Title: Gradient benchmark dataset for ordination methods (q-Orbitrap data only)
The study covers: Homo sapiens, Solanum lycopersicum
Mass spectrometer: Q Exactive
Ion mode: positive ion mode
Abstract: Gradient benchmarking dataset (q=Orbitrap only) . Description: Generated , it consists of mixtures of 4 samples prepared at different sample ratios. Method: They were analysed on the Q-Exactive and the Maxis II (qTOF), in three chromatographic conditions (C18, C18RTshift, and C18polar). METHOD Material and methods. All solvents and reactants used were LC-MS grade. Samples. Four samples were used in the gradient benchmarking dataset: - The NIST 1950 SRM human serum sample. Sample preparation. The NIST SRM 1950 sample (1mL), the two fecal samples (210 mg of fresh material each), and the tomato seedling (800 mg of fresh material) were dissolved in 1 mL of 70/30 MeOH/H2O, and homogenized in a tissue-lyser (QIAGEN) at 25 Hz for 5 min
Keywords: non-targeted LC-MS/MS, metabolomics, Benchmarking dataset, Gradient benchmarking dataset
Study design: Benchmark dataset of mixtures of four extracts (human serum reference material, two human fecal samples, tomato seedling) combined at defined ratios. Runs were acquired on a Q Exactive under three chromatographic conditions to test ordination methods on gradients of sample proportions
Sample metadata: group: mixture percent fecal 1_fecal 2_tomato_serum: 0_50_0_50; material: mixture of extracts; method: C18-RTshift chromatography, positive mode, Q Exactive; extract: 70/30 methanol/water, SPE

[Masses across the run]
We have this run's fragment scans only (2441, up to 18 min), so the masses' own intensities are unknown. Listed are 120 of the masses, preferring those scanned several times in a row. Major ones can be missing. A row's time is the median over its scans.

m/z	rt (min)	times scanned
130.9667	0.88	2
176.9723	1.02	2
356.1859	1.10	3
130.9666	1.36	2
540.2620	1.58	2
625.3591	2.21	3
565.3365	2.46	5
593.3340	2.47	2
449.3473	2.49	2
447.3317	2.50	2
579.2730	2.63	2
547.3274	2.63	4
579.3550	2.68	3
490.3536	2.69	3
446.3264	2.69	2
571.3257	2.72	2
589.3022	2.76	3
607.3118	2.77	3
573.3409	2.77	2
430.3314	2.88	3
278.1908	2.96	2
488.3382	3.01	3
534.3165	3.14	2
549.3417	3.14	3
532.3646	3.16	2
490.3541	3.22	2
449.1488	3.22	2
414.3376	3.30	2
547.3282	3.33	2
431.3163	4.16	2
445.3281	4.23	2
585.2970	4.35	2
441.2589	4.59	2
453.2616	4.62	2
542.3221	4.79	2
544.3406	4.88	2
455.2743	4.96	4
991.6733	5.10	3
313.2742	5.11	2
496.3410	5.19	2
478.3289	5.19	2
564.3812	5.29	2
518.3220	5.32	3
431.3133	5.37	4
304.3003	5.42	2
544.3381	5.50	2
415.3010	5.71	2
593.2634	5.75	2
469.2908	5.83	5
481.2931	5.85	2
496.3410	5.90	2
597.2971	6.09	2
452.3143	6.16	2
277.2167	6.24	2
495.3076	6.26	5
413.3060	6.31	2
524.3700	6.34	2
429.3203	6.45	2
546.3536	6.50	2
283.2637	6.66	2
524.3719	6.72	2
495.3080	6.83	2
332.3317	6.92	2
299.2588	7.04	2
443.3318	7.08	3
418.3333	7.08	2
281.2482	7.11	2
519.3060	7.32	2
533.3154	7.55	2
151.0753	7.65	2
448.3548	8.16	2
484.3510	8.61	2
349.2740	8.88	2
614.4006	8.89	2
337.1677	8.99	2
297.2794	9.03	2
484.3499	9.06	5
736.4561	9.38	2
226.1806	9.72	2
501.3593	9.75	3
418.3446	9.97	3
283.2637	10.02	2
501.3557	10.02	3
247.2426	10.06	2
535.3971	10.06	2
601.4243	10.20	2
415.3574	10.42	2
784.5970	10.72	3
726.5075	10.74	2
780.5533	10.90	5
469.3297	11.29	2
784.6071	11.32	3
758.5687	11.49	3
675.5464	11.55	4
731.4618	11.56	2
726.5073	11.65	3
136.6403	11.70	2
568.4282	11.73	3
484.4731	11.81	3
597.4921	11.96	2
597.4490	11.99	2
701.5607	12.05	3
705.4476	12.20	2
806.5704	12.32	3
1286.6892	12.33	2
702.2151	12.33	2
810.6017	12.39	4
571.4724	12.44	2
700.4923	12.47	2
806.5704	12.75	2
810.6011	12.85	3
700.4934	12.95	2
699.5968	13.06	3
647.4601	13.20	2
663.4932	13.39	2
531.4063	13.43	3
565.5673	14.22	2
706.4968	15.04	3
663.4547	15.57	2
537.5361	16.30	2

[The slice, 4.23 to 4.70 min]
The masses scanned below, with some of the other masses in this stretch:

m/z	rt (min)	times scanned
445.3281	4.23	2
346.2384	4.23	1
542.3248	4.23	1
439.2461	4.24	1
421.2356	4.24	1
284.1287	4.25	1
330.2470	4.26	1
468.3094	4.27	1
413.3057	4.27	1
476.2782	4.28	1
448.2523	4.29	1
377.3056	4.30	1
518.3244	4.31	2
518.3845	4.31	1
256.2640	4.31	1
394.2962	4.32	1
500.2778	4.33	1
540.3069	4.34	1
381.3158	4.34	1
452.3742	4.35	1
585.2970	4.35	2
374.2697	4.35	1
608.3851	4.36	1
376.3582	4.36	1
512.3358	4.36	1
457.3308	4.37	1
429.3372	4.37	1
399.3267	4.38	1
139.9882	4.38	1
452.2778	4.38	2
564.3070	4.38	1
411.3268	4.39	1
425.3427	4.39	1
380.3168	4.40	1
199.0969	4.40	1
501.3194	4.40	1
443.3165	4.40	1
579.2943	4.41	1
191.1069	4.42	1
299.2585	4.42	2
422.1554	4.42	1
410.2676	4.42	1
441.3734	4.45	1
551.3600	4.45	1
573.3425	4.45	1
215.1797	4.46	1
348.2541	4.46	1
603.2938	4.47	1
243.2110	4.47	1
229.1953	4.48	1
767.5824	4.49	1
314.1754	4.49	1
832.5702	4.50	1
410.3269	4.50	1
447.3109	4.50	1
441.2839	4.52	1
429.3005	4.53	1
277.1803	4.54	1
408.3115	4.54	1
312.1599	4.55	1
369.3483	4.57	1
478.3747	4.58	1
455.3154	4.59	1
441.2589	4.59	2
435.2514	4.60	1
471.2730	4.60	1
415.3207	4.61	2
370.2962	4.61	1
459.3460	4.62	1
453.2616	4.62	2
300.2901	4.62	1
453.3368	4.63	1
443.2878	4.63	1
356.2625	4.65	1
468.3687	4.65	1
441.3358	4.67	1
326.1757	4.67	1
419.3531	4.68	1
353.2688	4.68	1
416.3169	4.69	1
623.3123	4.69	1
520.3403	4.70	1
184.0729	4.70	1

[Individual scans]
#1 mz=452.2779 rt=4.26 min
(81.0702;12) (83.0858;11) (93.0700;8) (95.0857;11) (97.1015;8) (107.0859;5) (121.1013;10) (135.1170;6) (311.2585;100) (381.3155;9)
Lipid: LPE 16:1 (C21H42NO7P, [M+H]+).
Assigned peaks:
  m/z 311.2585 C19H35O3+
  m/z 135.1170 C10H15+
  m/z 107.0859 C8H11+
  m/z 97.1015 C7H13+
  m/z 95.0857 C7H11+
  m/z 93.0700 C7H9+
  m/z 83.0858 C6H11+
  m/z 81.0702 C6H9+

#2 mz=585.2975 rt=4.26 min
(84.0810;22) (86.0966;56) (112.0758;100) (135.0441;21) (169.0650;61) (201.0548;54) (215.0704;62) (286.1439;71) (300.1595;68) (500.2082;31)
Ion C35H41N2O6+, likely [M+H]+ of C35H40N2O6; structure open. Estimated probability 0.91.
Assigned peaks:
  m/z 500.2082 C30H30NO6+ (C5H11N lost)
  m/z 300.1595 C18H22NO3+
  m/z 286.1439 C17H20NO3+
  m/z 215.0704 C13H11O3+
  m/z 201.0548 C12H9O3+
  m/z 169.0650 C12H9O+
  m/z 135.0441 C8H7O2+
  m/z 112.0758 C6H10NO+
  m/z 86.0966 C5H12N+
  m/z 84.0810 C5H10N+

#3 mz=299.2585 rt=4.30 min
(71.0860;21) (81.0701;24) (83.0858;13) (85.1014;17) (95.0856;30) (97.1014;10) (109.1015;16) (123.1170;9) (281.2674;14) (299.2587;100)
The ion is C18H35O3+. Estimated probability 0.99.
Assigned peaks:
  m/z 299.2587 C18H35O3+ precursor
  m/z 123.1170 C9H15+
  m/z 109.1015 C8H13+
  m/z 97.1014 C7H13+
  m/z 95.0856 C7H11+
  m/z 85.1014 C6H13+
  m/z 83.0858 C6H11+
  m/z 81.0701 C6H9+
  m/z 71.0860 C5H11+

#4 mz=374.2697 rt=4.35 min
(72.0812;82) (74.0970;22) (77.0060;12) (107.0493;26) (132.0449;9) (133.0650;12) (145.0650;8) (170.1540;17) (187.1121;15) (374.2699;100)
Best ion formula, uncertain: C23H36NO3+. Estimated probability 0.77.
Assigned peaks:
  m/z 374.2699 C23H36NO3+ precursor
  m/z 187.1121 C13H15O+
  m/z 170.1540 C10H20NO+
  m/z 145.0650 C10H9O+
  m/z 133.0650 C9H9O+
  m/z 132.0449 C8H6NO+
  m/z 107.0493 C7H7O+
  m/z 74.0970 C4H12N+
  m/z 72.0812 C4H10N+

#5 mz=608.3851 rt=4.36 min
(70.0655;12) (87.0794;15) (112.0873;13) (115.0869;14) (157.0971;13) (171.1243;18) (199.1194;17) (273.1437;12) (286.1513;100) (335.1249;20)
Fragments with one fitting formula: 171.1243 C7H15N4O+, 157.0971 C7H13N2O2+, 115.0869 C5H11N2O+, 112.0873 C5H10N3+, 70.0655 C4H8N+. No confident formula. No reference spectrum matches.

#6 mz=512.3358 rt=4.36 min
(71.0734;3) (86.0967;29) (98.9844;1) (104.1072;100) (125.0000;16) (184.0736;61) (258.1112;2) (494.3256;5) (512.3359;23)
A weak lead: LPC 16:0;O, C24H50NO8P, [M+H]+. Estimated probability 0.99.
Assigned peaks:
  m/z 512.3359 C24H51NO8P+ precursor
  m/z 494.3256 C24H49NO7P+ (H2O lost)
  m/z 184.0736 C5H15NO4P+
  m/z 125.0000 C2H6O4P+
  m/z 104.1072 C5H14NO+
  m/z 86.0967 C5H12N+

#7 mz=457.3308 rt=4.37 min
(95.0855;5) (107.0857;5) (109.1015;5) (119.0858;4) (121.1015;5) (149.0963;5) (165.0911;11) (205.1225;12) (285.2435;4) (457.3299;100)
Ion C27H46NaO4+, likely [M+Na]+ of C27H46O4; structure open. This ion alone may not settle the call. Estimated probability 0.79.
Assigned peaks:
  m/z 457.3299 C27H46NaO4+ precursor
  m/z 285.2435 C17H33O3+
  m/z 205.1225 C13H17O2+
  m/z 165.0911 C10H13O2+
  m/z 149.0963 C10H13O+
  m/z 119.0858 C9H11+
  m/z 109.1015 C8H13+
  m/z 107.0857 C8H11+
  m/z 95.0855 C7H11+

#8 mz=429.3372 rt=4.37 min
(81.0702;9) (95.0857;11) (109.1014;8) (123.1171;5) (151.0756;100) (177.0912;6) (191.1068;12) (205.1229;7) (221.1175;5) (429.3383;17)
The ion is C28H45O3+. Estimated probability 0.99.
Assigned peaks:
  m/z 429.3383 C28H45O3+ precursor
  m/z 221.1175 C13H17O3+
  m/z 205.1229 C13H17O2+
  m/z 191.1068 C12H15O2+
  m/z 177.0912 C11H13O2+
  m/z 151.0756 C9H11O2+
  m/z 123.1171 C9H15+
  m/z 109.1014 C8H13+
  m/z 95.0857 C7H11+
  m/z 81.0702 C6H9+

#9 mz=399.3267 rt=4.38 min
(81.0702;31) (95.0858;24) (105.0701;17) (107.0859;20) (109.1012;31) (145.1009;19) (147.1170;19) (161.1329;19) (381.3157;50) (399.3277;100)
Level 4: C27H43O2+.
Assigned peaks:
  m/z 399.3277 C27H43O2+ precursor
  m/z 381.3157 C27H41O+ (H2O lost)
  m/z 161.1329 C12H17+
  m/z 147.1170 C11H15+
  m/z 145.1009 C11H13+
  m/z 109.1012 C8H13+
  m/z 107.0859 C8H11+
  m/z 105.0701 C8H9+
  m/z 95.0858 C7H11+
  m/z 81.0702 C6H9+

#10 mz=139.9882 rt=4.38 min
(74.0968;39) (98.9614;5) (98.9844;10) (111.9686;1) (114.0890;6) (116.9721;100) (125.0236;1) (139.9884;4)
Likely inorganic or metal-containing ion. Estimated probability 0.80.

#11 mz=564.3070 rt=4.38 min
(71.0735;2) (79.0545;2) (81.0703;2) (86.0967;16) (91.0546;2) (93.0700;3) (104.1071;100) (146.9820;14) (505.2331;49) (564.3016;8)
A weak lead: LPC 20:5, C28H48NO7P, [M+Na]+. Estimated probability 0.68.
Assigned peaks:
  m/z 564.3016 C28H48NNaO7P+ precursor
  m/z 505.2331 C25H39NaO7P+ (C3H9N lost)
  m/z 146.9820 C2H5NaO4P+
  m/z 104.1071 C5H14NO+
  m/z 86.0967 C5H12N+

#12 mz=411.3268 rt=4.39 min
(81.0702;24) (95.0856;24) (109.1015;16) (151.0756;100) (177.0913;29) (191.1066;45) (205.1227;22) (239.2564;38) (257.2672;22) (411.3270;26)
[M+H]+ of C28H42O2; a weak lead is beta-Tocotrienol, CC(C)=CCCC(C)=CCCC(C)=CCCC1(C)CCc2c(C)c(O)cc(C)c2O1 or something close to it. Estimated probability 0.51.
Assigned peaks:
  m/z 411.3270 C28H43O2+ precursor
  m/z 205.1227 C13H17O2+
  m/z 191.1066 C12H15O2+
  m/z 177.0913 C11H13O2+
  m/z 151.0756 C9H11O2+
  m/z 109.1015 C8H13+
  m/z 95.0856 C7H11+
  m/z 81.0702 C6H9+
Structure candidates for C28H42O2 [M+H]+, most likely first:
  beta-Tocotrienol, CC(C)=CCCC(C)=CCCC(C)=CCCC1(C)CCc2c(C)c(O)cc(C)c2O1 (0.24)
  gamma-Tocotrienol, CC(C)=CCCC(C)=CCCC(C)=CCCC1(C)CCc2cc(O)c(C)c(C)c2O1 (0.22)
  CC(C)=CCCC(C)=CCCC(C)=CCCC1(C)CCc2c(cc(C)c(O)c2C)O1 (0.10)
  CC(C)=CCCC(C)=CCCC(C)=CCCC1(C)CCc2cc(C)c(C)c(O)c2O1 (0.07)
  CC(C)=CCCC(C)=CCCC(C)=CCCC1(C)COc2c(cc(O)c(C)c2C)C1 (0.06)
  none of these (0.31)

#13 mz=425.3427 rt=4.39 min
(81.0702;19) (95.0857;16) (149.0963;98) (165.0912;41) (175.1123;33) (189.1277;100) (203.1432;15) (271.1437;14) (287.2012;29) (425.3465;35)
[M+H]+ of C29H44O2; a weak lead is alpha-Tocotrienol, CC(C)=CCCC(C)=CCCC(C)=CCCC1(C)CCc2c(C)c(O)c(C)c(C)c2O1 or something close to it. Estimated probability 0.51. Class: Prenol lipids.
Assigned peaks:
  m/z 425.3465 C29H45O2+ precursor
  m/z 287.2012 C19H27O2+
  m/z 203.1432 C14H19O+
  m/z 189.1277 C13H17O+
  m/z 175.1123 C12H15O+
  m/z 165.0912 C10H13O2+
  m/z 149.0963 C10H13O+
  m/z 95.0857 C7H11+
  m/z 81.0702 C6H9+
Structure candidates for C29H44O2 [M+H]+, most likely first:
  alpha-Tocotrienol, CC(C)=CCCC(C)=CCCC(C)=CCCC1(C)CCc2c(C)c(O)c(C)c(C)c2O1 (0.27)
  CC(=CCCC(C)=CCCC(C)=CCCC1(C)CCc2c(C)cc(C)c(C)c2O1)CO (in silico) (0.10)
  none of these (0.63)

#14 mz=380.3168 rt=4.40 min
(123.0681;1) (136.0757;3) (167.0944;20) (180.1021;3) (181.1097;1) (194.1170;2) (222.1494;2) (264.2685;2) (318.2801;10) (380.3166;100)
Best ion formula, uncertain: C23H42NO3+. Estimated probability 0.67.
Assigned peaks:
  m/z 380.3166 C23H42NO3+ precursor
  m/z 318.2801 C21H36NO+ (C2H6O2 lost)
  m/z 264.2685 C18H34N+
  m/z 222.1494 C13H20NO2+
  m/z 194.1170 C11H16NO2+
  m/z 180.1021 C10H14NO2+
  m/z 167.0944 C9H13NO2+•
  m/z 136.0757 C8H10NO+

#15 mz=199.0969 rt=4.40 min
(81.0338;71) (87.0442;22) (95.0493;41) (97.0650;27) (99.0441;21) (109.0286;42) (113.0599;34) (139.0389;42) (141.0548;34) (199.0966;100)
Ion C10H15O4+, likely [M+H]+ of C10H14O4; structure open. Estimated probability 0.74.
Assigned peaks:
  m/z 199.0966 C10H15O4+ precursor
  m/z 141.0548 C7H9O3+ (C3H6O lost)
  m/z 139.0389 C7H7O3+ (C3H8O lost)
  m/z 113.0599 C6H9O2+ (C4H6O2 lost)
  m/z 109.0286 C6H5O2+ (C4H10O2 lost)
  m/z 99.0441 C5H7O2+
  m/z 97.0650 C6H9O+
  m/z 95.0493 C6H7O+
  m/z 87.0442 C4H7O2+
  m/z 81.0338 C5H5O+
Structure candidates for C10H14O4 [M+H]+, most likely first:
  2-[5-(methoxymethyl)furan-2-yl]-1,3-dioxane, COCc1ccc(C2OCCCO2)o1 (0.19)
  none of these (0.81)

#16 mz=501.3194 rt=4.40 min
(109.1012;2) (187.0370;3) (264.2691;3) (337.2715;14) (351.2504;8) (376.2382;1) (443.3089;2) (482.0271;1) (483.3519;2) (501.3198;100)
Best ion formula, uncertain: C28H46NaO6+. Estimated probability 0.66.
Assigned peaks:
  m/z 501.3198 C28H46NaO6+ precursor
  m/z 351.2504 C19H36NaO4+
  m/z 337.2715 C19H38NaO3+
  m/z 187.0370 C9H8NaO3+
  m/z 109.1012 C8H13+

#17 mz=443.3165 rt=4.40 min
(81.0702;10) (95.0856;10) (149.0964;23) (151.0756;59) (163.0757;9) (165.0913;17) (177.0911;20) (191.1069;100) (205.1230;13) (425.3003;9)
The ion is C28H43O4+. Estimated probability 1.00.
Assigned peaks:
  m/z 205.1230 C13H17O2+
  m/z 191.1069 C12H15O2+
  m/z 177.0911 C11H13O2+
  m/z 165.0913 C10H13O2+
  m/z 163.0757 C10H11O2+
  m/z 151.0756 C9H11O2+
  m/z 149.0964 C10H13O+
  m/z 95.0856 C7H11+
  m/z 81.0702 C6H9+

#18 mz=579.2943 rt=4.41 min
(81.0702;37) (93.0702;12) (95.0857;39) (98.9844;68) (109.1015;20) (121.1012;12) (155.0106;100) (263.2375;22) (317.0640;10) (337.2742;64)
Best ion formula, uncertain: C27H48O11P+. Estimated probability 0.81.
Assigned peaks:
  m/z 337.2742 C21H37O3+
  m/z 317.0640 C9H18O10P+
  m/z 263.2375 C18H31O+
  m/z 155.0106 C3H8O5P+
  m/z 109.1015 C8H13+
  m/z 98.9844 H4O4P+
  m/z 95.0857 C7H11+
  m/z 93.0702 C7H9+
  m/z 81.0702 C6H9+

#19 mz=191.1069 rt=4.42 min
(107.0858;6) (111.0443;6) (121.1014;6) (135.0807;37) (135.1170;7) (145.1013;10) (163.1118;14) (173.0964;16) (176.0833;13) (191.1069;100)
The ion is C12H15O2+. Estimated probability 1.00.
Assigned peaks:
  m/z 191.1069 C12H15O2+ precursor
  m/z 176.0833 C11H12O2+•
  m/z 173.0964 C12H13O+ (H2O lost)
  m/z 163.1118 C11H15O+ (CO lost)
  m/z 145.1013 C11H13+ (CH2O2 lost)
  m/z 135.1170 C10H15+ (C2O2 lost)
  m/z 135.0807 C9H11O+ (C3H4O lost)
  m/z 111.0443 C6H7O2+ (C6H8 lost)
  m/z 107.0858 C8H11+ (C4H4O2 lost)

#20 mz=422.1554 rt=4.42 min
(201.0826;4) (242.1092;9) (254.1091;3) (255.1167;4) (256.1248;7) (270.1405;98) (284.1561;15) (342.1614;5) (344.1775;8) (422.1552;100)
[M+H]+ of C20H24FN3O4S; a weak lead is CC(C)c1nc(N(C)S(C)(=O)=O)nc(-c2ccc(F)cc2)c1C=CC1OCCO1 or something close to it. Estimated probability 0.52.
Assigned peaks:
  m/z 422.1552 C20H25FN3O4S+ precursor
  m/z 344.1775 C19H23FN3O2+ (CH2O2S lost)
  m/z 342.1614 C19H21FN3O2+ (CH4O2S lost)
  m/z 284.1561 C17H19FN3+
  m/z 270.1405 C16H17FN3+
  m/z 256.1248 C15H15FN3+
  m/z 242.1092 C14H13FN3+

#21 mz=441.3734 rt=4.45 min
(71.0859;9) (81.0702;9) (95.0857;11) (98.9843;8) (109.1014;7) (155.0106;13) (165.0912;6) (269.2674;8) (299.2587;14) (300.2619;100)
Best ion formula, uncertain: C30H49O2+. Some main peaks are unassigned, so the spectrum may be mixed.

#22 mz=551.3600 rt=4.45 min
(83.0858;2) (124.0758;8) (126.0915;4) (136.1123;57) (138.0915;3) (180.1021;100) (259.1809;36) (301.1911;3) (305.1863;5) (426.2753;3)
Fragments with one fitting formula: 136.1123 C9H14N+, 124.0758 C7H10NO+. Formula candidates: C32H47N4O4+ 0.36. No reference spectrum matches.

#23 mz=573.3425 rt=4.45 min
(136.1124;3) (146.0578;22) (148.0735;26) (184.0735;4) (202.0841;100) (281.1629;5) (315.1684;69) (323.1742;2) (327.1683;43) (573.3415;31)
Formula candidates: C32H46N4NaO4+ 0.11. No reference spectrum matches.

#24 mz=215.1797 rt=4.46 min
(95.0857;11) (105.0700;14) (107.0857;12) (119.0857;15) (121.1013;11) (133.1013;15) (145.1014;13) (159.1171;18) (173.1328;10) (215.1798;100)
The ion is C16H23+. Estimated probability 1.00.
Assigned peaks:
  m/z 215.1798 C16H23+ precursor
  m/z 173.1328 C13H17+ (C3H6 lost)
  m/z 159.1171 C12H15+ (C4H8 lost)
  m/z 145.1014 C11H13+ (C5H10 lost)
  m/z 133.1013 C10H13+ (C6H10 lost)
  m/z 119.0857 C9H11+ (C7H12 lost)
  m/z 107.0857 C8H11+
  m/z 105.0700 C8H9+
  m/z 95.0857 C7H11+

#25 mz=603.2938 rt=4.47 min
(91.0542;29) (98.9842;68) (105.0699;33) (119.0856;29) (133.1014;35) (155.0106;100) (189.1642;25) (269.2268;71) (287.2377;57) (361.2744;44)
Best ion formula, uncertain: C29H48O11P+. Estimated probability 0.69.
Assigned peaks:
  m/z 361.2744 C23H37O3+
  m/z 287.2377 C20H31O+
  m/z 269.2268 C20H29+
  m/z 189.1642 C14H21+
  m/z 155.0106 C3H8O5P+
  m/z 133.1014 C10H13+
  m/z 119.0856 C9H11+
  m/z 105.0699 C8H9+
  m/z 98.9842 H4O4P+
  m/z 91.0542 C7H7+

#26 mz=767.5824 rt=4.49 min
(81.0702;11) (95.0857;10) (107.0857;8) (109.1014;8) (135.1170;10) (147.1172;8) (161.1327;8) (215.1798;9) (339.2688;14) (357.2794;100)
[M+H]+ of C48H78O7; a weak lead is CC(CCC(=O)OC1CCC2(C)C(CCC3C2CC(O)C2(C)C(C(C)CCC(=O)O)CCC32)C1)C1CCC2C3CCC4CC(O)CCC4(C)C3CC(O)C12C or something close to it. Estimated probability 0.51.
Assigned peaks:
  m/z 357.2794 C24H37O2+
  m/z 339.2688 C24H35O+
  m/z 215.1798 C16H23+
  m/z 161.1327 C12H17+
  m/z 147.1172 C11H15+
  m/z 135.1170 C10H15+
  m/z 109.1014 C8H13+
  m/z 107.0857 C8H11+
  m/z 95.0857 C7H11+
  m/z 81.0702 C6H9+

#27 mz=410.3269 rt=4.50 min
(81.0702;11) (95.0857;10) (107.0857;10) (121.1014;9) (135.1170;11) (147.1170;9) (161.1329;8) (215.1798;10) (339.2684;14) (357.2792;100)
Likely Deoxycholic acid, CC(CCC(=O)O)C1CCC2C3CCC4CC(O)CCC4(C)C3CC(O)C12C or a close isomer (C24H40O4, [M+NH4]+). Estimated probability 0.84.
Assigned peaks:
  m/z 357.2792 C24H37O2+ (2 H2O + NH3 lost)
  m/z 339.2684 C24H35O+
  m/z 215.1798 C16H23+
  m/z 161.1329 C12H17+
  m/z 147.1170 C11H15+
  m/z 135.1170 C10H15+
  m/z 107.0857 C8H11+
  m/z 95.0857 C7H11+
  m/z 81.0702 C6H9+
Structure candidates for C24H40O4 [M+NH4]+, most likely first:
  Deoxycholic acid, CC(CCC(=O)O)C1CCC2C3CCC4CC(O)CCC4(C)C3CC(O)C12C (0.20)
  Hyodeoxycholic acid, CC(CCC(=O)O)C1CCC2C3CC(O)C4CC(O)CCC4(C)C3CCC12C (0.08)
  ChenoDeoxyCholic acid, CC(CCC(=O)O)C1CCC2C3C(O)CC4CC(O)CCC4(C)C3CCC12C (0.08)
  CC(CCC(=O)O)C1CCC2C3CCC4CC(O)CCC4(C)C3C(O)CC12C (0.04)
  11beta,12beta-Dihydroxy-5beta-cholan-24-oic Acid, CC(CCC(=O)O)C1CCC2C3CCC4CCCCC4(C)C3C(O)C(O)C12C (0.04)
  none of these (0.56)

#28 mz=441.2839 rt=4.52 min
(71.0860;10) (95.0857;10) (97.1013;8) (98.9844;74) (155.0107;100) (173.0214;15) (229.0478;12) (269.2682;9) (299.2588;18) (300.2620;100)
Fragments with one fitting formula: 97.1013 C7H13+, 95.0857 C7H11+, 71.0860 C5H11+. No confident formula. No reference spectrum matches.

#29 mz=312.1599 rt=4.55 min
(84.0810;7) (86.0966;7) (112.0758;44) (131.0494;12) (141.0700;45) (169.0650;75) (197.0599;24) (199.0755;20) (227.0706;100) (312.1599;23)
[M+H]+ of C19H21NO3; a weak lead is Piperettine, O=C(C=CC=CC=Cc1ccc2c(c1)OCO2)N1CCCCC1 or something close to it. Estimated probability 0.53. Class: Benzodioxoles.
Assigned peaks:
  m/z 312.1599 C19H22NO3+ precursor
  m/z 227.0706 C14H11O3+ (C5H11N lost)
  m/z 199.0755 C13H11O2+
  m/z 197.0599 C13H9O2+
  m/z 169.0650 C12H9O+
  m/z 141.0700 C11H9+
  m/z 131.0494 C9H7O+
  m/z 112.0758 C6H10NO+
  m/z 86.0966 C5H12N+
  m/z 84.0810 C5H10N+
Structure candidates for C19H21NO3 [M+H]+, most likely first:
  Piperettine, O=C(C=CC=CC=Cc1ccc2c(c1)OCO2)N1CCCCC1 (0.41)
  none of these (0.59)

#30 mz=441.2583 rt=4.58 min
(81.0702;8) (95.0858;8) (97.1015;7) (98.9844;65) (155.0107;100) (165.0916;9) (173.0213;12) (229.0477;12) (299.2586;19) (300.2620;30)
Fragments with one fitting formula: 165.0916 C10H13O2+, 97.1015 C7H13+, 95.0858 C7H11+, 81.0702 C6H9+. No confident formula. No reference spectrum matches.

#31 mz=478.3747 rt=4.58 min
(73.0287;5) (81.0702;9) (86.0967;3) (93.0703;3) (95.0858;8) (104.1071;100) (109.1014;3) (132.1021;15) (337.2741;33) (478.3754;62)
Formula candidates: C25H52NO7+ 0.61. If C25H52NO7+: peaks explained: 95.0858 C7H11+, 81.0702 C6H9+, 73.0287 C3H5O2+. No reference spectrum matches.

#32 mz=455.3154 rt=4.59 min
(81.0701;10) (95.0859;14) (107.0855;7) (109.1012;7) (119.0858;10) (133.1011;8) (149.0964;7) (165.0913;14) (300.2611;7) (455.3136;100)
Best ion formula, uncertain: C29H43O4+. Estimated probability 0.77.
Assigned peaks:
  m/z 455.3136 C29H43O4+ precursor
  m/z 165.0913 C10H13O2+
  m/z 149.0964 C10H13O+
  m/z 133.1011 C10H13+
  m/z 119.0858 C9H11+
  m/z 109.1012 C8H13+
  m/z 107.0855 C8H11+
  m/z 95.0859 C7H11+
  m/z 81.0701 C6H9+

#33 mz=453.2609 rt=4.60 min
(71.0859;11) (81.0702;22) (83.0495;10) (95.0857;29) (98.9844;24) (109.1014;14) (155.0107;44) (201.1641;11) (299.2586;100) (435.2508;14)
Best ion formula, uncertain: C21H42O8P+. Estimated probability 0.70.
Assigned peaks:
  m/z 435.2508 C21H40O7P+ (H2O lost)
  m/z 299.2586 C18H35O3+
  m/z 201.1641 C15H21+
  m/z 155.0107 C3H8O5P+
  m/z 109.1014 C8H13+
  m/z 98.9844 H4O4P+
  m/z 95.0857 C7H11+
  m/z 83.0495 C5H7O+
  m/z 81.0702 C6H9+
  m/z 71.0859 C5H11+

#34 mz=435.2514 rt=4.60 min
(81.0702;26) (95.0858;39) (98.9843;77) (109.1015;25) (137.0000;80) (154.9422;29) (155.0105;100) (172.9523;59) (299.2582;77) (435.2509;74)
A weak lead: LPG 15:0, C21H43O9P, [M+H-2H2O]+. Estimated probability 0.58.
Assigned peaks:
  m/z 435.2509 C21H40O7P+ precursor
  m/z 299.2582 C18H35O3+
  m/z 155.0105 C3H8O5P+
  m/z 137.0000 C3H6O4P+
  m/z 109.1015 C8H13+
  m/z 98.9843 H4O4P+
  m/z 95.0858 C7H11+
  m/z 81.0702 C6H9+

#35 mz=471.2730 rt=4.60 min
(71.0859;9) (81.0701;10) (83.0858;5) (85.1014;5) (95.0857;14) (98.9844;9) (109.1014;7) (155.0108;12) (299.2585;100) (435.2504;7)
Appears at about the same time as scan 34, and the two masses fit one molecule, C21H43O9P, as [M+H-2H2O]+ there and [M+H]+ here. [M+H]+ of LPG 15:0, C21H43O9P. Estimated probability 0.90.
Assigned peaks:
  m/z 435.2504 C21H40O7P+ (2 H2O lost)
  m/z 299.2585 C18H35O3+
  m/z 155.0108 C3H8O5P+
  m/z 109.1014 C8H13+
  m/z 98.9844 H4O4P+
  m/z 95.0857 C7H11+
  m/z 85.1014 C6H13+
  m/z 83.0858 C6H11+
  m/z 81.0701 C6H9+
  m/z 71.0859 C5H11+

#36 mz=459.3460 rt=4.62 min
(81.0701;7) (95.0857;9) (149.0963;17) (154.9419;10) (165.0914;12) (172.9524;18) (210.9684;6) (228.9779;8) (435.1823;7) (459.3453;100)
Best ion formula, uncertain: C29H47O4+. A better scan would help confirm this. Estimated probability 0.70.
Assigned peaks:
  m/z 459.3453 C29H47O4+ precursor
  m/z 165.0914 C10H13O2+
  m/z 149.0963 C10H13O+
  m/z 95.0857 C7H11+
  m/z 81.0701 C6H9+

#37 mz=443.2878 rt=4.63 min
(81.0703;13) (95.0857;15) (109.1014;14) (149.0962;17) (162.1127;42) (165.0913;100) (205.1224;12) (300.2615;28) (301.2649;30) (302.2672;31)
Precursor loses C2H8NO4P to 302.2672. Fragments with one fitting formula: 165.0913 C10H13O2+, 162.1127 C7H16NO3+, 149.0962 C10H13O+, 109.1014 C8H13+, 95.0857 C7H11+, 81.0703 C6H9+. Formula candidates: C21H39N4O6+ 0.08. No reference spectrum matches.

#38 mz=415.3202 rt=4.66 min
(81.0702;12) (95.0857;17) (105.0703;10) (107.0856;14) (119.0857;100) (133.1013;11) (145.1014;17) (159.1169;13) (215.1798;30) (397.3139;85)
Fragments with one fitting formula: 159.1169 C12H15+, 145.1014 C11H13+, 133.1013 C10H13+, 119.0857 C9H11+, 107.0856 C8H11+, 105.0703 C8H9+, 95.0857 C7H11+, 81.0702 C6H9+. No confident formula. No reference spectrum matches.

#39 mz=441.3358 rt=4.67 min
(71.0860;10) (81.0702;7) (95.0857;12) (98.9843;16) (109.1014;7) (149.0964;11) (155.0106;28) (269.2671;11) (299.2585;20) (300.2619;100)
Best ion formula, uncertain: C29H45O3+. A better scan would help confirm this. Some main peaks are unassigned, so the spectrum may be mixed.

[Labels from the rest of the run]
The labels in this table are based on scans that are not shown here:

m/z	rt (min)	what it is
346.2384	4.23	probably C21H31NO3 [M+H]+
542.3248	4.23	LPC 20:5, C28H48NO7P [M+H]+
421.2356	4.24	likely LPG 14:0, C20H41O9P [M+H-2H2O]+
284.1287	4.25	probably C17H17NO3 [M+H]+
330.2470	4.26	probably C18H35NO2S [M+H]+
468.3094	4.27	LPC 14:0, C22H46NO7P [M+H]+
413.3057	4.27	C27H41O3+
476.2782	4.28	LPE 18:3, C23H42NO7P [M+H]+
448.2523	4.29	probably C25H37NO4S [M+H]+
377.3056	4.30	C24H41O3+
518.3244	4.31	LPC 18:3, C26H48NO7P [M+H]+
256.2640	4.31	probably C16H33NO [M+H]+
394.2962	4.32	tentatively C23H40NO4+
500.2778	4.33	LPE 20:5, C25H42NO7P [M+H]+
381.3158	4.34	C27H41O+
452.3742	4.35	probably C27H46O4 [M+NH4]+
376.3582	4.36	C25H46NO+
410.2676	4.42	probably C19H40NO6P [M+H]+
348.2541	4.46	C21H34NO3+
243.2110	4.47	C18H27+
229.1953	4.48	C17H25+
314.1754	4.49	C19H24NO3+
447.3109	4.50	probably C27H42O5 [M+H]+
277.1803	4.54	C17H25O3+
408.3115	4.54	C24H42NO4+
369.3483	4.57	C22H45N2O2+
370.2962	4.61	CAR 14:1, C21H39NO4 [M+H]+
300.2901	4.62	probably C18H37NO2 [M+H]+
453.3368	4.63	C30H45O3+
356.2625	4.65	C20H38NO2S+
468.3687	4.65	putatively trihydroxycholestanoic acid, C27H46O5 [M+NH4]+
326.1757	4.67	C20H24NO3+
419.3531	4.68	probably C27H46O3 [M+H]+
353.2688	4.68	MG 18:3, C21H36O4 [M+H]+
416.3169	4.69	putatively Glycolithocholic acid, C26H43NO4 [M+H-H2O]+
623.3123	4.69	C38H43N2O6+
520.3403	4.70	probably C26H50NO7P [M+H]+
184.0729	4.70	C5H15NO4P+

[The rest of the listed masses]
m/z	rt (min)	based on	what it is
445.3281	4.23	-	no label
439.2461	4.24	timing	probably [M+H-H2O]+ of the molecule that gives 421.2356 (likely LPG 14:0)
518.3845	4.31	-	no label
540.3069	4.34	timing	probably [M+Na]+ of the molecule that gives 518.3244 (LPC 18:3)
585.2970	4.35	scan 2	probably C35H40N2O6 [M+H]+
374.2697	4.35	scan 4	tentatively C23H36NO3+
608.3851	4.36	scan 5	no label
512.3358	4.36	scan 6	tentatively LPC 16:0;O, C24H50NO8P [M+H]+
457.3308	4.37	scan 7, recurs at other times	probably C27H46O4 [M+Na]+ (perhaps background, or a peak's tail)
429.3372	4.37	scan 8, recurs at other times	C28H45O3+ (perhaps background, or a peak's tail)
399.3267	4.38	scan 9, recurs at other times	C27H43O2+ (perhaps background, or a peak's tail)
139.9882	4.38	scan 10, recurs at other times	probably an inorganic or metal-containing ion (perhaps background, or a peak's tail)
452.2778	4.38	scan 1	LPE 16:1, C21H42NO7P [M+H]+
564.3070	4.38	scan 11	tentatively LPC 20:5, C28H48NO7P [M+Na]+
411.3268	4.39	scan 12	tentatively beta-Tocotrienol or an isomer, C28H42O2 [M+H]+
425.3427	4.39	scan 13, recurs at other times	tentatively alpha-Tocotrienol or an isomer, C29H44O2 [M+H]+ (perhaps background, or a peak's tail)
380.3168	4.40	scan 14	tentatively C23H42NO3+
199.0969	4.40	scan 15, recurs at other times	probably C10H14O4 [M+H]+ (perhaps background, or a peak's tail)
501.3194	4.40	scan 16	tentatively C28H46NaO6+
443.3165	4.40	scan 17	C28H43O4+
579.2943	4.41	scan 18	tentatively C27H48O11P+
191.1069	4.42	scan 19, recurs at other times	C12H15O2+ (perhaps background, or a peak's tail)
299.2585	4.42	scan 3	C18H35O3+
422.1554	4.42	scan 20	tentatively CC(C)c1nc(N(C)S(C)(=O)=O)nc(-c2ccc(F)cc2)c1C=CC1OCCO1 or an isomer, C20H24FN3O4S [M+H]+
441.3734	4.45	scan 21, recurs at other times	tentatively C30H49O2+ (the spectrum may be mixed) (perhaps background, or a peak's tail)
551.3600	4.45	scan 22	no label
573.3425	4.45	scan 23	no label
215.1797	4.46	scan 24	C16H23+
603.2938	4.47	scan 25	tentatively C29H48O11P+
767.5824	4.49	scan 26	tentatively CC(CCC(=O)OC1CCC2(C)C(CCC3C2CC(O)C2(C)C(C(C)CCC(=O)O)CCC32)C1)C1CCC2C3CCC4CC(O)CCC4(C)C3CC(O)C12C or an isomer, C48H78O7 [M+H]+
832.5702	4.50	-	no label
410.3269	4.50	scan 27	likely Deoxycholic acid or an isomer, C24H40O4 [M+NH4]+
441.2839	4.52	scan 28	no label
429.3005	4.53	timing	probably [M+H-H2O]+ of the molecule that gives 447.3109 (C27H42O5)
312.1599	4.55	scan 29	tentatively Piperettine or an isomer, C19H21NO3 [M+H]+
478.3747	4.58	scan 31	no label
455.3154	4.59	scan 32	tentatively C29H43O4+
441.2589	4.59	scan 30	no label
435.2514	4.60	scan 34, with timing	probably [M+H-2H2O]+ of the molecule that gives 471.2730 (LPG 15:0)
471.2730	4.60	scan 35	LPG 15:0, C21H43O9P [M+H]+
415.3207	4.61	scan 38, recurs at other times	no label (perhaps background, or a peak's tail)
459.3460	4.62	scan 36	tentatively C29H47O4+
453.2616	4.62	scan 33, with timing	probably [M+H-H2O]+ of the molecule that gives 471.2730 (LPG 15:0)
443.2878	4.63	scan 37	no label
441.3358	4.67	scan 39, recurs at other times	tentatively C29H45O3+ (the spectrum may be mixed) (perhaps background, or a peak's tail)

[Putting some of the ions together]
- At 4.24 min, 2 masses probably come from one molecule, likely LPG 14:0 (C20H41O9P): 421.2356 [M+H-2H2O]+ and 439.2461 [M+H-H2O]+.
- At 4.31 min, 2 masses probably come from one molecule, LPC 18:3 (C26H48NO7P): 518.3244 [M+H]+ and 540.3069 [M+Na]+.
- At 4.50 min, 2 masses probably come from one molecule, C27H42O5: 447.3109 [M+H]+ and 429.3005 [M+H-H2O]+.
- At 4.60 min, 3 masses probably come from one molecule, LPG 15:0 (C21H43O9P): 471.2730 [M+H]+, 453.2616 [M+H-H2O]+ and 435.2514 [M+H-2H2O]+.